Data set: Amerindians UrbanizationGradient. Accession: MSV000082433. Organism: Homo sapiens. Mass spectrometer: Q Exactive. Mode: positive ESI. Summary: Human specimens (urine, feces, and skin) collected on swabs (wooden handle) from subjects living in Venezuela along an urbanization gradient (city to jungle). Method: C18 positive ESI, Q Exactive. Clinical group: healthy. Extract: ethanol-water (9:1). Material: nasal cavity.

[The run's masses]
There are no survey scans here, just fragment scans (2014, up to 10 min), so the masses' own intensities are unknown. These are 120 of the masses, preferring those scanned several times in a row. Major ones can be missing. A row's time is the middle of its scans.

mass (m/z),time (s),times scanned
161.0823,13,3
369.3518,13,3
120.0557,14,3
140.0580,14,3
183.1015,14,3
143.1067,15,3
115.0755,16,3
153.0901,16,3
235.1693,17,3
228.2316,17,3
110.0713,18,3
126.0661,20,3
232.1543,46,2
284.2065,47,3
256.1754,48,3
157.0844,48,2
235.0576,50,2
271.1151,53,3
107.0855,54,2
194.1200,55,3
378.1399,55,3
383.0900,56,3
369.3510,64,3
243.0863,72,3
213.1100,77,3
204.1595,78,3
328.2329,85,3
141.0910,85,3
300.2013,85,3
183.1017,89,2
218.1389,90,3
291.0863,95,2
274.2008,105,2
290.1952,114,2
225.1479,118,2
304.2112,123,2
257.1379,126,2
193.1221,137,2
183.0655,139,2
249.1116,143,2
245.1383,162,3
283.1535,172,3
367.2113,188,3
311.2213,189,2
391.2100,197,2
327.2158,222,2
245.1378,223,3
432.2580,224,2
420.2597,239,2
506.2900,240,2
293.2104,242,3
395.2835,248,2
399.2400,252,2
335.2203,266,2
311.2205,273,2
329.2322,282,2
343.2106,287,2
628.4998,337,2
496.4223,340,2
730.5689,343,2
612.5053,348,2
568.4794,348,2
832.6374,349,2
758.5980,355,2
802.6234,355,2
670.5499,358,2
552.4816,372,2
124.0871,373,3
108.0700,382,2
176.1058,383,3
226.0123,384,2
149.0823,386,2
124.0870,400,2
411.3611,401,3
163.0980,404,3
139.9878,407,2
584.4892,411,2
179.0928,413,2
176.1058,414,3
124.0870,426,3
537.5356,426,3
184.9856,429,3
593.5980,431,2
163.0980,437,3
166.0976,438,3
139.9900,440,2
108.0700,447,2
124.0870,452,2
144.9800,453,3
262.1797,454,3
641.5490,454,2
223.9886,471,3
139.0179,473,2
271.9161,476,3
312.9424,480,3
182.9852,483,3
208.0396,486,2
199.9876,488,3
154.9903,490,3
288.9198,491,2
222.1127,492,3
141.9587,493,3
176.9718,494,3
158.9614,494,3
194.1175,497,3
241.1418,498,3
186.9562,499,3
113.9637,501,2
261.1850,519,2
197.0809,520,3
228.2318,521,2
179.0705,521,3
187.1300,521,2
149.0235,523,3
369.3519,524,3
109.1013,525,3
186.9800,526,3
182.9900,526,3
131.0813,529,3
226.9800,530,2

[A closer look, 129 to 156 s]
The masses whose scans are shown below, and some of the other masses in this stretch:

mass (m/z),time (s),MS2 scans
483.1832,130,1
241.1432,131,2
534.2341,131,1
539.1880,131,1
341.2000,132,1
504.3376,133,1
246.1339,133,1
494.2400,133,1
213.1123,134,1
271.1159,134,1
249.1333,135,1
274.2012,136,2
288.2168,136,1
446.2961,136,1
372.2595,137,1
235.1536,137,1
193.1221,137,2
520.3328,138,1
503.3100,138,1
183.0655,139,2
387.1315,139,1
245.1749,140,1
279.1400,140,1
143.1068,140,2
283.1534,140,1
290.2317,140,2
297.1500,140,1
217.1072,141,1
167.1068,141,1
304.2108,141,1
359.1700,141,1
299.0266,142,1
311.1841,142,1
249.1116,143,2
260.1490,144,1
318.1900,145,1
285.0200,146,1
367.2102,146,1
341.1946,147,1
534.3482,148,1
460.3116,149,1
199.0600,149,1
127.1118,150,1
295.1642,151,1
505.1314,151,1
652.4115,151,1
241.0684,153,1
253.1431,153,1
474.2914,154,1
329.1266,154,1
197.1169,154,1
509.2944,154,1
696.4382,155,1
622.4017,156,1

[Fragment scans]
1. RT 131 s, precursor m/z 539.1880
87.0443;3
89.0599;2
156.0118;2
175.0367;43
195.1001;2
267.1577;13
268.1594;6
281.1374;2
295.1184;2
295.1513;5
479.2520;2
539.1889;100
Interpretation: [M+Na]+ of C27H32O10; a weak lead is COc1cc(C(O)C(CO)Oc2ccc(C(O)C(CO)c3ccc(O)c(OC)c3)cc2OC)ccc1O or something close to it. This ion alone may not settle the call. (p = 0.52).
Peak assignments:
- 539.1889 = C27H32NaO10+ precursor
- 295.1513 = C14H24NaO5+
- 295.1184 = C15H19O6+
- 267.1577 = C13H24NaO4+
- 195.1001 = C9H16NaO3+
- 175.0367 = C8H8NaO3+
- 89.0599 = C4H9O2+
- 87.0443 = C4H7O2+

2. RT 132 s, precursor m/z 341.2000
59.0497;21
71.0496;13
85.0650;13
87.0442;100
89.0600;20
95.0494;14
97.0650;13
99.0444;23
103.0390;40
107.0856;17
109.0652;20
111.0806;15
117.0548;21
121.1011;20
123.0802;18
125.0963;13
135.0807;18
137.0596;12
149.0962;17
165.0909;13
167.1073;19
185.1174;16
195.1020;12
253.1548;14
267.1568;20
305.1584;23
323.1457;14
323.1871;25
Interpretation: Fragments with one fitting formula: 167.1073 C10H15O2+, 149.0962 C10H13O+, 135.0807 C9H11O+, 117.0548 C5H9O3+, 111.0806 C7H11O+, 109.0652 C7H9O+, 107.0856 C8H11+, 103.0390 C4H7O3+, 99.0444 C5H7O2+, 97.0650 C6H9O+, 95.0494 C6H7O+, 89.0600 C4H9O2+, 87.0442 C4H7O2+, 85.0650 C5H9O+, 71.0496 C4H7O+, 59.0497 C3H7O+. Commonly read as 89.0600 (polyethylene glycol unit), though other structures fit.

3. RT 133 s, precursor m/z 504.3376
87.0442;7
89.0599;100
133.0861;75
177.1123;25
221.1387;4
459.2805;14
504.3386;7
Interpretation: Tentatively CCOCCOCCOCCOCCOCCOCCOCCOCCOCCOCCO (C22H46O11, [M+NH4]+). (p = 0.64). Class: Organooxygen compounds.
Structure candidates for C22H46O11 [M+NH4]+, most likely first:
- CCOCCOCCOCCOCCOCCOCCOCCOCCOCCOCCO: 0.64
- OCCOCCOCCOCCOCCCCOCCOCCOCCOCCOCCO: 0.03
- not listed: 0.33
Peak assignments:
- 504.3386 = C22H50NO11+ precursor
- 459.2805 = C20H43O11+ (C2H7N lost)
- 221.1387 = C10H21O5+
- 177.1123 = C8H17O4+
- 133.0861 = C6H13O3+
- 89.0599 = C4H9O2+
- 87.0442 = C4H7O2+

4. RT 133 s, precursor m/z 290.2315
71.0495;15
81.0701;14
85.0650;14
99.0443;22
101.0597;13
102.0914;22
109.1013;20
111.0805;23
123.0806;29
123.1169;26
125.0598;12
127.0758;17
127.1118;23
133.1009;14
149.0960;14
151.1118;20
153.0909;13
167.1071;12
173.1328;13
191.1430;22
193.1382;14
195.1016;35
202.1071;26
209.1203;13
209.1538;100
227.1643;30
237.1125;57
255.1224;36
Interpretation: Best ion formula, uncertain: C15H32NO4+. (p = 0.61).
Peak assignments:
- 227.1643 = C13H23O3+
- 209.1538 = C13H21O2+
- 191.1430 = C13H19O+
- 173.1328 = C13H17+
- 153.0909 = C9H13O2+
- 151.1118 = C10H15O+
- 149.0960 = C10H13O+
- 133.1009 = C10H13+
- 127.1118 = C8H15O+ (C7H17NO3 lost)
- 127.0758 = C7H11O2+
- 125.0598 = C7H9O2+
- 123.1169 = C9H15+
- 123.0806 = C8H11O+
- 111.0805 = C7H11O+
- 109.1013 = C8H13+
- 101.0597 = C5H9O2+ (C10H23NO2 lost)
- 99.0443 = C5H7O2+
- 85.0650 = C5H9O+
- 81.0701 = C6H9+
- 71.0495 = C4H7O+

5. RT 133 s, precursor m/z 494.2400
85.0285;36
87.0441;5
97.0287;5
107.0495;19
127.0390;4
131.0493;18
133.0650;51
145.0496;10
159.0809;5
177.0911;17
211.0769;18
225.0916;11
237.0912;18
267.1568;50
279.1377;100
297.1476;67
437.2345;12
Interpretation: C25H36NO9+; most likely C25H32O9 as [M+NH4]+. No structure assigned. (p = 0.84).
Peak assignments:
- 297.1476 = C19H21O3+ (C6H15NO6 lost)
- 237.0912 = C16H13O2+
- 225.0916 = C15H13O2+
- 177.0911 = C11H13O2+
- 159.0809 = C11H11O+
- 145.0496 = C6H9O4+
- 133.0650 = C9H9O+
- 131.0493 = C9H7O+
- 127.0390 = C6H7O3+
- 107.0495 = C7H7O+
- 97.0287 = C5H5O2+
- 87.0441 = C4H7O2+
- 85.0285 = C4H5O2+

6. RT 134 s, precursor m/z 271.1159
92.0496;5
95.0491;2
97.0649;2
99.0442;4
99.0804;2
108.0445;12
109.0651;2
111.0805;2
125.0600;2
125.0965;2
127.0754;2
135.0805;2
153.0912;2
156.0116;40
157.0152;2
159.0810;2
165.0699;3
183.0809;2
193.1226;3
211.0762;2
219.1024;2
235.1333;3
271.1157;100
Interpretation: Ion formula C11H20NaO6+; adduct and structure open. This ion alone may not settle the call.

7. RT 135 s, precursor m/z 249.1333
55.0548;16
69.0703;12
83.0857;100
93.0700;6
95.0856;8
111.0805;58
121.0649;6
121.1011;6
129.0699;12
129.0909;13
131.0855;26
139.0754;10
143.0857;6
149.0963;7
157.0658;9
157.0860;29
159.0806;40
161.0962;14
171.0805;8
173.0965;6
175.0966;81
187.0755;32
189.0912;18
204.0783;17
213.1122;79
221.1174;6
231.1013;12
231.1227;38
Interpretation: A weak lead: MG 8:1;O2, C11H20O6, [M+H]+. (p = 0.56).
Peak assignments:
- 231.1227 = C11H19O5+ (H2O lost)
- 213.1122 = C11H17O4+ (2 H2O lost)
- 175.0966 = C8H15O4+ (C3H6O2 lost)
- 159.0806 = C11H11O+
- 157.0860 = C8H13O3+ (C3H8O3 lost)
- 149.0963 = C10H13O+
- 139.0754 = C8H11O2+
- 131.0855 = C10H11+
- 129.0909 = C7H13O2+ (C4H8O4 lost)
- 129.0699 = C10H9+
- 121.0649 = C8H9O+
- 111.0805 = C7H11O+ (C4H10O5 lost)
- 95.0856 = C7H11+ (C4H10O6 lost)
- 93.0700 = C7H9+
- 83.0857 = C6H11+ (C5H10O6 lost)
- 69.0703 = C5H9+ (C6H12O6 lost)
- 55.0548 = C4H7+ (C7H14O6 lost)

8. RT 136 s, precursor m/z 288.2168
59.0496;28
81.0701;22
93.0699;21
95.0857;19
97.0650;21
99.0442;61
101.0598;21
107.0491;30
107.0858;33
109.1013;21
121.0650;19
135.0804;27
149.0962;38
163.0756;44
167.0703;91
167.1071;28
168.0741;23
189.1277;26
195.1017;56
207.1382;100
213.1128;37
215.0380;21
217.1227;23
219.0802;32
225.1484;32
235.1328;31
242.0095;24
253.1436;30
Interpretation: C15H30NO4+; most likely C15H26O4 as [M+NH4]+. No structure assigned. A better scan would help confirm this. (p = 0.75).
Peak assignments:
- 225.1484 = C13H21O3+
- 207.1382 = C13H19O2+
- 189.1277 = C13H17O+
- 149.0962 = C10H13O+
- 135.0804 = C9H11O+
- 121.0650 = C8H9O+
- 109.1013 = C8H13+ (C7H17NO4 lost)
- 107.0858 = C8H11+
- 107.0491 = C7H7O+
- 101.0598 = C5H9O2+ (C10H21NO2 lost)
- 99.0442 = C5H7O2+ (C10H23NO2 lost)
- 97.0650 = C6H9O+ (C9H21NO3 lost)
- 95.0857 = C7H11+ (C8H19NO4 lost)
- 93.0699 = C7H9+
- 81.0701 = C6H9+
- 59.0496 = C3H7O+

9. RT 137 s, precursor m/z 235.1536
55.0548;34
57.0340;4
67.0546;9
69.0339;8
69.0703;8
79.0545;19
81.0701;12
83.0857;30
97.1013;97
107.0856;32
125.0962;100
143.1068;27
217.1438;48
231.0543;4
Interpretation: A weak lead: MG 8:0;O, C11H22O5, [M+H]+. (p = 0.77).
Peak assignments:
- 217.1438 = C11H21O4+ (H2O lost)
- 143.1068 = C8H15O2+ (C3H8O3 lost)
- 107.0856 = C8H11+
- 97.1013 = C7H13+ (C4H10O5 lost)
- 83.0857 = C6H11+ (C5H12O5 lost)
- 81.0701 = C6H9+
- 79.0545 = C6H7+
- 69.0703 = C5H9+ (C6H14O5 lost)
- 69.0339 = C4H5O+
- 67.0546 = C5H7+
- 57.0340 = C3H5O+ (C8H18O4 lost)
- 55.0548 = C4H7+ (C7H16O5 lost)

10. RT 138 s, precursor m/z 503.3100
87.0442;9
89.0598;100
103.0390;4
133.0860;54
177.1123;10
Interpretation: Fragments with one fitting formula: 133.0860 C6H13O3+, 89.0598 C4H9O2+, 87.0442 C4H7O2+. Commonly read as 133.0860 (polyethylene glycol unit), 89.0598 (polyethylene glycol unit), though other structures fit. Ranked ion formulas (unconfirmed): C28H43N2O6+ 0.09.

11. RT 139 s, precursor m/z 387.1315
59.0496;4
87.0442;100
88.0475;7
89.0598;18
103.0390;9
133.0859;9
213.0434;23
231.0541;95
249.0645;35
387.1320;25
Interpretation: Fragments with one fitting formula: 133.0859 C6H13O3+, 103.0390 C4H7O3+, 89.0598 C4H9O2+, 87.0442 C4H7O2+. Commonly read as 89.0598 (polyethylene glycol unit), though other structures fit. Ranked ion formulas (unconfirmed): C21H20N2NaO4+ 0.08.

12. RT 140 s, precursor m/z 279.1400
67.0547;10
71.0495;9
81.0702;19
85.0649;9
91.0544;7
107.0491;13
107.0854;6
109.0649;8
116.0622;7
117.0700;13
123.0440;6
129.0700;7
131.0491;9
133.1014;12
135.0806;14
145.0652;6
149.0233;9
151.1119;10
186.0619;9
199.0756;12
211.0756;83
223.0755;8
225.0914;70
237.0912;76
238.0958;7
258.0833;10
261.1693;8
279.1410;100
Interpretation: Fragments with one fitting formula: 151.1119 C10H15O+, 135.0806 C9H11O+, 133.1014 C10H13+, 129.0700 C10H9+, 123.0440 C7H7O2+, 117.0700 C9H9+, 109.0649 C7H9O+, 107.0854 C8H11+, 107.0491 C7H7O+, 91.0544 C7H7+, 85.0649 C5H9O+, 81.0702 C6H9+, 71.0495 C4H7O+, 67.0547 C5H7+.

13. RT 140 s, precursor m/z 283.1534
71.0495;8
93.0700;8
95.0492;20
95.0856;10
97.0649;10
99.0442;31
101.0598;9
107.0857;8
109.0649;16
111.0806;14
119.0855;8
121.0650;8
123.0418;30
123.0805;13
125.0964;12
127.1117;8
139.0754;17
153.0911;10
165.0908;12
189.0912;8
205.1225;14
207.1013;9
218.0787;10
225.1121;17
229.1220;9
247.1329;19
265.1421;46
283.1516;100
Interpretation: Mass differences fit H2O to 265.1421, 2 H2O to 247.1329, 3 H2O to 229.1220. Fragments with one fitting formula: 127.1117 C8H15O+, 123.0805 C8H11O+, 121.0650 C8H9O+, 119.0855 C9H11+, 111.0806 C7H11O+, 109.0649 C7H9O+, 107.0857 C8H11+, 101.0598 C5H9O2+, 99.0442 C5H7O2+, 97.0649 C6H9O+, 95.0856 C7H11+, 95.0492 C6H7O+, 93.0700 C7H9+, 71.0495 C4H7O+.

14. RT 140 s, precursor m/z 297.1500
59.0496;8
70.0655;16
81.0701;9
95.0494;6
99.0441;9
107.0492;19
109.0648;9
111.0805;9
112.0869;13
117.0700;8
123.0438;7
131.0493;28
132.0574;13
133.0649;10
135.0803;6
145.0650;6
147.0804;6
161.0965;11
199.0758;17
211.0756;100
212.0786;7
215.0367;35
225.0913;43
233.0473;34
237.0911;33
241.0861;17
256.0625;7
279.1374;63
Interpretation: Fragments with one fitting formula: 117.0700 C9H9+, 112.0869 C5H10N3+, 111.0805 C7H11O+, 109.0648 C7H9O+, 107.0492 C7H7O+, 99.0441 C5H7O2+, 95.0494 C6H7O+, 81.0701 C6H9+, 70.0655 C4H8N+, 59.0496 C3H7O+. Commonly read as 70.0655 (proline immonium), though other structures fit.

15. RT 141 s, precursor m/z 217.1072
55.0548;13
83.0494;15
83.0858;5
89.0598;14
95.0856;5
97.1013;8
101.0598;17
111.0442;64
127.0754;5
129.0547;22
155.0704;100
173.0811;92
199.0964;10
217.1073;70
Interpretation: Tentatively Lactone G (AA-DEG), O=C1CCCCC(=O)OCCOCCO1 (C10H16O5, [M+H]+). (p = 0.61).
Structure candidates for C10H16O5 [M+H]+, most likely first:
- Lactone G (AA-DEG), O=C1CCCCC(=O)OCCOCCO1: 0.61
- not listed: 0.39
Peak assignments:
- 217.1073 = C10H17O5+ precursor
- 199.0964 = C10H15O4+ (H2O lost)
- 173.0811 = C8H13O4+ (C2H4O lost)
- 155.0704 = C8H11O3+ (C2H6O2 lost)
- 129.0547 = C6H9O3+ (C4H8O2 lost)
- 127.0754 = C7H11O2+ (C3H6O3 lost)
- 111.0442 = C6H7O2+ (C4H10O3 lost)
- 101.0598 = C5H9O2+ (C5H8O3 lost)
- 97.1013 = C7H13+ (C3H4O5 lost)
- 95.0856 = C7H11+ (C3H6O5 lost)
- 89.0598 = C4H9O2+ (C6H8O3 lost)
- 83.0858 = C6H11+ (C4H6O5 lost)
- 83.0494 = C5H7O+ (C5H10O4 lost)
- 55.0548 = C4H7+ (C6H10O5 lost)

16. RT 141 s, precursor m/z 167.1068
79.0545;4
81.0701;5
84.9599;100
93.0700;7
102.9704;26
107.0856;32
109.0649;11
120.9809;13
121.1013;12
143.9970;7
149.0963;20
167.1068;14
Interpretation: C10H15O2+; most likely C10H14O2 as [M+H]+. No structure assigned. Much of the strong signal is not assigned to this ion.

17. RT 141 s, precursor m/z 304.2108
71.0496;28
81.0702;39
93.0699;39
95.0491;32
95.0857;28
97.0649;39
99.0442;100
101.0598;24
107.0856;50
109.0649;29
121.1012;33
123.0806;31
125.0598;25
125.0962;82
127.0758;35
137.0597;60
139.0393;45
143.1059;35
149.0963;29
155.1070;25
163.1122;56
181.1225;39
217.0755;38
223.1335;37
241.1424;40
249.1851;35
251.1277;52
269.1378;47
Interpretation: Fragments with one fitting formula: 155.1070 C9H15O2+, 127.0758 C7H11O2+, 107.0856 C8H11+, 101.0598 C5H9O2+, 99.0442 C5H7O2+, 97.0649 C6H9O+, 95.0857 C7H11+, 95.0491 C6H7O+, 93.0699 C7H9+, 81.0702 C6H9+, 71.0496 C4H7O+.

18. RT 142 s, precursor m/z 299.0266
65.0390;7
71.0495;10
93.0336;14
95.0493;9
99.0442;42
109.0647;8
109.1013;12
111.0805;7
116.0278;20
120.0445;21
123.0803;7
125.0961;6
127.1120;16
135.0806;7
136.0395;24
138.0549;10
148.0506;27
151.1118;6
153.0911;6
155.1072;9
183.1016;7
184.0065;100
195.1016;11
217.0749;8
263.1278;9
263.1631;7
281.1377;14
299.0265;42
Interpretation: C10H11N4O3S2+; most likely C10H10N4O3S2 as [M+H]+. No structure assigned. (p = 0.88).
Structure candidates for C10H10N4O3S2 [M+H]+, most likely first:
- Cc1nnc(NS(=O)(=O)c2ccc(NC=O)cc2)s1 (in silico): 0.15
- not listed: 0.85
Peak assignments:
- 299.0265 = C10H11N4O3S2+ precursor
- 184.0065 = C7H6NO3S+ (C3H5N3S lost)
- 148.0506 = C7H6N3O+ (C3H5NO2S2 lost)
- 138.0549 = C7H8NO2+ (C3H3N3OS2 lost)
- 136.0395 = C7H6NO2+ (C3H5N3OS2 lost)
- 123.0803 = C8H11O+ (C2N4O2S2 lost)
- 120.0445 = C7H6NO+ (C3H5N3O2S2 lost)
- 116.0278 = C3H6N3S+ (C7H5NO3S lost)
- 111.0805 = C7H11O+ (C3N4O2S2 lost)
- 109.0647 = C7H9O+ (C3H2N4O2S2 lost)
- 99.0442 = C5H7O2+ (C5H4N4OS2 lost)
- 95.0493 = C6H7O+
- 93.0336 = C6H5O+
- 71.0495 = C4H7O+
- 65.0390 = C5H5+

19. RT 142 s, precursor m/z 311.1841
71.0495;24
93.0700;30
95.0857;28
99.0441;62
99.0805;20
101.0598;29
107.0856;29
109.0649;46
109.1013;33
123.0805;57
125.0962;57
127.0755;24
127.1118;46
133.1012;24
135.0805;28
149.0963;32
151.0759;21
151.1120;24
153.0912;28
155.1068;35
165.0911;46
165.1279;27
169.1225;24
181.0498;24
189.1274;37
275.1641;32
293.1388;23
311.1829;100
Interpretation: Mass differences fit 2 H2O to 275.1641. Ranked ion formulas (unconfirmed): C17H27O5+ 0.83. If C17H27O5+: assigned product ions: 275.1641 C17H23O3+, 189.1274 C13H17O+, 181.0498 C9H9O4+, 169.1225 C10H17O2+, 165.1279 C11H17O+, 165.0911 C10H13O2+, 155.1068 C9H15O2+, 153.0912 C9H13O2+, 151.1120 C10H15O+, 151.0759 C9H11O2+, 149.0963 C10H13O+, 135.0805 C9H11O+, 133.1012 C10H13+, 127.1118 C8H15O+, 127.0755 C7H11O2+, 123.0805 C8H11O+, 109.1013 C8H13+, 109.0649 C7H9O+, 107.0856 C8H11+, 101.0598 C5H9O2+, 99.0805 C6H11O+, 99.0441 C5H7O2+, 95.0857 C7H11+, 93.0700 C7H9+, 71.0495 C4H7O+.

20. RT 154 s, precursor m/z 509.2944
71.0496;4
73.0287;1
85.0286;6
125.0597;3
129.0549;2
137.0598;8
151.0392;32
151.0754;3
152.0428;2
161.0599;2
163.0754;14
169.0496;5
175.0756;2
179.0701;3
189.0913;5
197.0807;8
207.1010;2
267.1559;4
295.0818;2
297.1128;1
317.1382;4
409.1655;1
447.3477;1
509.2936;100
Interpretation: Fragments with one fitting formula: 129.0549 C6H9O3+, 125.0597 C7H9O2+, 85.0286 C4H5O2+, 71.0496 C4H7O+.

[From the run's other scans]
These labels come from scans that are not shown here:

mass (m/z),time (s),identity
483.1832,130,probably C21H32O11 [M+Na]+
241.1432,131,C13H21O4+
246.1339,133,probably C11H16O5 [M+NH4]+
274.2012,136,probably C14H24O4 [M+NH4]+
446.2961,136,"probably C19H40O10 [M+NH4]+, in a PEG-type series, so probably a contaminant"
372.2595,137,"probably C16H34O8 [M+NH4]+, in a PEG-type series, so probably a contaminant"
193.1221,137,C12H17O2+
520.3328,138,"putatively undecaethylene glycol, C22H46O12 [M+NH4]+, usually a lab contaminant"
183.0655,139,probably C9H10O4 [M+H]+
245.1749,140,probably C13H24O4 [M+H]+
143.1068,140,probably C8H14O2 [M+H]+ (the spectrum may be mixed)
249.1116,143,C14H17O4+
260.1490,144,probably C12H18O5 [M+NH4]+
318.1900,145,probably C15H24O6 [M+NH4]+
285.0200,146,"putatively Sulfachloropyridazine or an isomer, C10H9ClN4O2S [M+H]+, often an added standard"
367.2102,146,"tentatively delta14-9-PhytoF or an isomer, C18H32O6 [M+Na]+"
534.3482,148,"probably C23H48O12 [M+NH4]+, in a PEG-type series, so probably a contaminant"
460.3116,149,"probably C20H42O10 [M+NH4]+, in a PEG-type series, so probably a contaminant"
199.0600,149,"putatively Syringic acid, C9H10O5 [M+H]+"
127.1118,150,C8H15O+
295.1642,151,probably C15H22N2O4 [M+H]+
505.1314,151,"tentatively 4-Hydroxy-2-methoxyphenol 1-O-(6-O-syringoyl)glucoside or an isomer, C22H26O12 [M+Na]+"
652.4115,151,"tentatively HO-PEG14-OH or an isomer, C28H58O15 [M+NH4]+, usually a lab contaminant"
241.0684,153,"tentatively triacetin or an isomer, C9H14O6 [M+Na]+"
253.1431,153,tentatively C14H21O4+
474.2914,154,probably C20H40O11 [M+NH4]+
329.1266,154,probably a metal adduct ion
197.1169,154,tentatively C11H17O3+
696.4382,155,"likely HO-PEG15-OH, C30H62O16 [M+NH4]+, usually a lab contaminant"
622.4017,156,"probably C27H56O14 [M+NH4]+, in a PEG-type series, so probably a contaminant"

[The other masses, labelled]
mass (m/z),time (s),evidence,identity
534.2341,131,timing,probably [M+NH4]+ of the molecule that gives 539.1880 (C27H32O10)
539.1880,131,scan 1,"tentatively COc1cc(C(O)C(CO)Oc2ccc(C(O)C(CO)c3ccc(O)c(OC)c3)cc2OC)ccc1O or an isomer, C27H32O10 [M+Na]+"
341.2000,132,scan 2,unassigned
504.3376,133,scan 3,"tentatively CCOCCOCCOCCOCCOCCOCCOCCOCCOCCOCCO, C22H46O11 [M+NH4]+, usually a lab contaminant"
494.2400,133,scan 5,probably C25H32O9 [M+NH4]+
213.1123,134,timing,probably [M+H-2H2O]+ of the molecule that gives 249.1333 (tentatively MG 8:1;O2)
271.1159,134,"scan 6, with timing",probably [M+Na]+ of the molecule that gives 249.1333 (tentatively MG 8:1;O2)
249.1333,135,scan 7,"tentatively MG 8:1;O2, C11H20O6 [M+H]+"
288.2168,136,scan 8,probably C15H26O4 [M+NH4]+
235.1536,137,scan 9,"tentatively MG 8:0;O, C11H22O5 [M+H]+"
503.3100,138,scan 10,unassigned
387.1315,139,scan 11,unassigned
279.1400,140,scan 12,unassigned
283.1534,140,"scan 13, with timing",probably [M+H-H2O]+ of the molecule that gives 318.1900 (C15H24O6)
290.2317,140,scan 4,tentatively C15H32NO4+
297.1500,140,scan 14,unassigned
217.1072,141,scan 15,"tentatively Lactone G (AA-DEG), C10H16O5 [M+H]+, usually a lab contaminant"
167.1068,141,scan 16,probably C10H14O2 [M+H]+ (the spectrum may be mixed)
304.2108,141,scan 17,unassigned
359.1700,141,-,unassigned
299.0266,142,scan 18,probably C10H10N4O3S2 [M+H]+
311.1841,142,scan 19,unassigned
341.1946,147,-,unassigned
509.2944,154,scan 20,unassigned

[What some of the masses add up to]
- At 131 s, 2 masses probably come from one molecule, tentatively COc1cc(C(O)C(CO)Oc2ccc(C(O)C(CO)c3ccc(O)c(OC)c3)cc2OC)ccc1O or an isomer (C27H32O10): 539.1880 [M+Na]+ and 534.2341 [M+NH4]+.
- At 135 s, 3 masses probably come from one molecule, tentatively MG 8:1;O2 (C11H20O6): 249.1333 [M+H]+, 271.1159 [M+Na]+ and 213.1123 [M+H-2H2O]+.
- At 145 s, 2 masses probably come from one molecule, C15H24O6: 318.1900 [M+NH4]+ and 283.1534 [M+H-H2O]+.